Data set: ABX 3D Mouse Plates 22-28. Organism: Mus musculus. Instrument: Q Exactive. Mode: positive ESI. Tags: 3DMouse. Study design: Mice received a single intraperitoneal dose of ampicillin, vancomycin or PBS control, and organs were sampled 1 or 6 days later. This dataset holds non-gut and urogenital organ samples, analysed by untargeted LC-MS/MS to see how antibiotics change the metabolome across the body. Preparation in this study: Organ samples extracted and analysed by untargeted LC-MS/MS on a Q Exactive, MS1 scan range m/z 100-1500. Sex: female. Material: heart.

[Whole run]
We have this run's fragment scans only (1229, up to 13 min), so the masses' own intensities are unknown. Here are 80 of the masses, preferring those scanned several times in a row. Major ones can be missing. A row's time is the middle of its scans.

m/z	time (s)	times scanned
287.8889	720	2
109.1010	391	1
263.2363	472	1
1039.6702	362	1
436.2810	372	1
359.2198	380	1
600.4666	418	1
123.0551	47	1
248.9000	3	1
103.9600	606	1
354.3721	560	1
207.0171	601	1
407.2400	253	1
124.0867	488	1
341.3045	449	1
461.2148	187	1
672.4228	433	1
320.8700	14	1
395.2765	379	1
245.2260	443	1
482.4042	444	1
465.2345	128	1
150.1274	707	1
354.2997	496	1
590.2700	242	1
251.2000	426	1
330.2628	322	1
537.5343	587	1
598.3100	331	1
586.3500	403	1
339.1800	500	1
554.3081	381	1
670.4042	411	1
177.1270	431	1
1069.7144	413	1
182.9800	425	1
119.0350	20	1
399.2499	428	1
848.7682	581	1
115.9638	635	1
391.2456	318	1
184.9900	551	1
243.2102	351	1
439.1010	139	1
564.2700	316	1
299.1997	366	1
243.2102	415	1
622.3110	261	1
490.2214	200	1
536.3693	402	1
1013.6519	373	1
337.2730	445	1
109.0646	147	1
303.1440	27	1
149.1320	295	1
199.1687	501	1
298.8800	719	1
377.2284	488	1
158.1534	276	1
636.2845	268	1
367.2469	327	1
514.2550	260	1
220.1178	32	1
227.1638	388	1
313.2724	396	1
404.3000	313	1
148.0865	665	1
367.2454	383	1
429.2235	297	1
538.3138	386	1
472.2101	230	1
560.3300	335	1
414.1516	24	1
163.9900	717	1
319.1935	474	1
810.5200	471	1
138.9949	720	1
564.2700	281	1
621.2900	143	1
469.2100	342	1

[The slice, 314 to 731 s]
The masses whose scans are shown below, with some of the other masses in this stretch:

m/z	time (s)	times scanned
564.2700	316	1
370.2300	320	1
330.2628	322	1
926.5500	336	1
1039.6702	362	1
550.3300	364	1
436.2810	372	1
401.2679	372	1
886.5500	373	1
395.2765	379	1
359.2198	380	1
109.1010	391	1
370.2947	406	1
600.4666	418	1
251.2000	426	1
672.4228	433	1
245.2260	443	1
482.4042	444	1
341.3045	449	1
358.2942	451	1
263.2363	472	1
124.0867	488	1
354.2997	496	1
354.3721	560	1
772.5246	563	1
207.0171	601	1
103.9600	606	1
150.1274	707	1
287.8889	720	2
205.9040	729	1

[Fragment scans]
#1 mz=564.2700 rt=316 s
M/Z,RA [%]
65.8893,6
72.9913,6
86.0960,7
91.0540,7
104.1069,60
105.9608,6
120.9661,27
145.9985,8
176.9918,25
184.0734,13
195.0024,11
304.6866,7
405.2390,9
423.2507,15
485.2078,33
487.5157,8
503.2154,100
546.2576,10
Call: Ion formula probably C27H44NNaO8P+. Confidence 0.57.
Assigned peaks:
m/z 546.2576 C27H42NNaO7P+ loss of H2O
m/z 503.2154 C25H37NaO7P+ loss of C2H7NO
m/z 195.0024 C3H9NaO6P+
m/z 176.9918 C3H7NaO5P+
m/z 145.9985 C2H6NNaO3P+
m/z 104.1069 C5H14NO+
m/z 91.0540 C7H7+
m/z 86.0960 C5H12N+
m/z 72.9913 C2HO3+

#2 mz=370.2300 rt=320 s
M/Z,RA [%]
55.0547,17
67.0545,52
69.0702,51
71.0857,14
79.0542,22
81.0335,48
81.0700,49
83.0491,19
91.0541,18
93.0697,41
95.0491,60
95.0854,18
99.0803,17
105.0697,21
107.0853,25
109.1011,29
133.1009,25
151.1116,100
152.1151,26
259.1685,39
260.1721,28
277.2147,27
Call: Fragments with one fitting formula: 151.1116 C10H15O+, 133.1009 C10H13+, 109.1011 C8H13+, 107.0853 C8H11+, 105.0697 C8H9+, 99.0803 C6H11O+, 95.0854 C7H11+, 95.0491 C6H7O+, 93.0697 C7H9+, 91.0541 C7H7+, 83.0491 C5H7O+, 81.0700 C6H9+, 81.0335 C5H5O+, 79.0542 C6H7+, 71.0857 C5H11+, 69.0702 C5H9+, 67.0545 C5H7+, 55.0547 C4H7+.

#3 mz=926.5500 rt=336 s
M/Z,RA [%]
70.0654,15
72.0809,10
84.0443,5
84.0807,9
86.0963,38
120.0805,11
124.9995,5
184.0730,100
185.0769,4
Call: Fragments with one fitting formula: 120.0805 C8H10N+, 86.0963 C5H12N+, 84.0807 C5H10N+, 84.0443 C4H6NO+, 72.0809 C4H10N+, 70.0654 C4H8N+.

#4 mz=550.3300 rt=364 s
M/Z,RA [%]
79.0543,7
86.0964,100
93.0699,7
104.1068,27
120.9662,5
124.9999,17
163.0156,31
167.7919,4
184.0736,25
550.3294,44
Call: Ion formula probably C30H49NO6P+. Confidence 0.64. Class: Glycerophospholipids.
Assigned peaks:
m/z 550.3294 C30H49NO6P+ precursor
m/z 184.0736 C5H15NO4P+
m/z 163.0156 C5H8O4P+
m/z 124.9999 C2H6O4P+
m/z 104.1068 C5H14NO+
m/z 93.0699 C7H9+
m/z 86.0964 C5H12N+
m/z 79.0543 C6H7+
Structure candidates for C30H49NO6P [M]+, most likely first:
CCC=CCC=CCC=CCC=CCC=CCC=CCCC(=O)OCC1COP(=O)(OCC[N+](C)(C)C)O1 (in silico), p=9%
other, p=91%

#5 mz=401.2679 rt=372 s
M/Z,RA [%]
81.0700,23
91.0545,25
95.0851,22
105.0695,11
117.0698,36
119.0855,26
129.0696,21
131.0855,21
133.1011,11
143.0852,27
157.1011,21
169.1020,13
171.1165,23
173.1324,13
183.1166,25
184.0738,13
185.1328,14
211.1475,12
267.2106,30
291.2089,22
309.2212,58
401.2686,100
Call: Fragments with one fitting formula: 173.1324 C13H17+, 171.1165 C13H15+, 157.1011 C12H13+, 143.0852 C11H11+, 133.1011 C10H13+, 131.0855 C10H11+, 129.0696 C10H9+, 119.0855 C9H11+, 117.0698 C9H9+, 105.0695 C8H9+, 95.0851 C7H11+, 91.0545 C7H7+, 81.0700 C6H9+.

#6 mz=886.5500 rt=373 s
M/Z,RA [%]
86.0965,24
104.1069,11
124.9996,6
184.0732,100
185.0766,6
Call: Fragments with one fitting formula: 104.1069 C5H14NO+, 86.0965 C5H12N+.

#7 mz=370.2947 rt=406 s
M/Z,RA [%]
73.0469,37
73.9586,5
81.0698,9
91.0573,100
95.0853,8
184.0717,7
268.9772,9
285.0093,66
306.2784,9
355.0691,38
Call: Reads as siloxane background ion. Confidence 0.95.

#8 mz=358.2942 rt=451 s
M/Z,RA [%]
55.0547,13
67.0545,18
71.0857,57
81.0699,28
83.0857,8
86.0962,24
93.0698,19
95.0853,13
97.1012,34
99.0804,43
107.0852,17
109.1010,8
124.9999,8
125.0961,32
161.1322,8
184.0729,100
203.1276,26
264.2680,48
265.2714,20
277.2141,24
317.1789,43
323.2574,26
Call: Mass differences fit H2O + NH3 to 323.2574. Fragments with one fitting formula: 125.0961 C8H13O+, 109.1010 C8H13+, 107.0852 C8H11+, 99.0804 C6H11O+, 97.1012 C7H13+, 95.0853 C7H11+, 93.0698 C7H9+, 86.0962 C5H12N+, 83.0857 C6H11+, 81.0699 C6H9+, 71.0857 C5H11+, 67.0545 C5H7+, 55.0547 C4H7+.

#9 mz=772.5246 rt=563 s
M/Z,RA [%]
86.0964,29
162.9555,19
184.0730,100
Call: Ion formula probably C43H76NNaO7P+. Confidence 0.88. Class: Glycerophospholipids. Another ion of the same compound would help confirm this.
Assigned peaks:
m/z 86.0964 C5H12N+

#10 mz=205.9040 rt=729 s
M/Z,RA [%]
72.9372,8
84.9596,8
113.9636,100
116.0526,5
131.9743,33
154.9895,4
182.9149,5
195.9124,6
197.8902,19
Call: Reads as inorganic or metal-containing ion. Confidence 0.80.

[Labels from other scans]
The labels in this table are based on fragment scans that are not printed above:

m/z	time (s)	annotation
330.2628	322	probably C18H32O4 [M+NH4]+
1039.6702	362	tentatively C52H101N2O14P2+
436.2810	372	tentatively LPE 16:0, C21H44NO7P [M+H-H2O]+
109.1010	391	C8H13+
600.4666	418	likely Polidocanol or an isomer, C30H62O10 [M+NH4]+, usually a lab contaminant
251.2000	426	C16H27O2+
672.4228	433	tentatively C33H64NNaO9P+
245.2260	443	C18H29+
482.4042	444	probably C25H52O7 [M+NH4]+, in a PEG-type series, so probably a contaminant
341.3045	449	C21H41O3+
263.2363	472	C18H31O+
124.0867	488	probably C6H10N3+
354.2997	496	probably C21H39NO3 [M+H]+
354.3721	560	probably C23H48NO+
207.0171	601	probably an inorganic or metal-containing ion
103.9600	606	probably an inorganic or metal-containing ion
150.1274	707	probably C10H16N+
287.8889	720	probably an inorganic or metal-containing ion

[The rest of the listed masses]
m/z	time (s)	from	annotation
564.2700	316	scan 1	tentatively C27H44NNaO8P+
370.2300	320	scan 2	no label
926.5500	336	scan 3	no label
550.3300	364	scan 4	tentatively C30H49NO6P+
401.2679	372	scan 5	no label
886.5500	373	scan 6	no label
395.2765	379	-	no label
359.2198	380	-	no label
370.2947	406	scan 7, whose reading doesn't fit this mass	no label
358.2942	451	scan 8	no label
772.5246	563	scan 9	tentatively C43H76NNaO7P+
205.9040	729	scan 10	probably an inorganic or metal-containing ion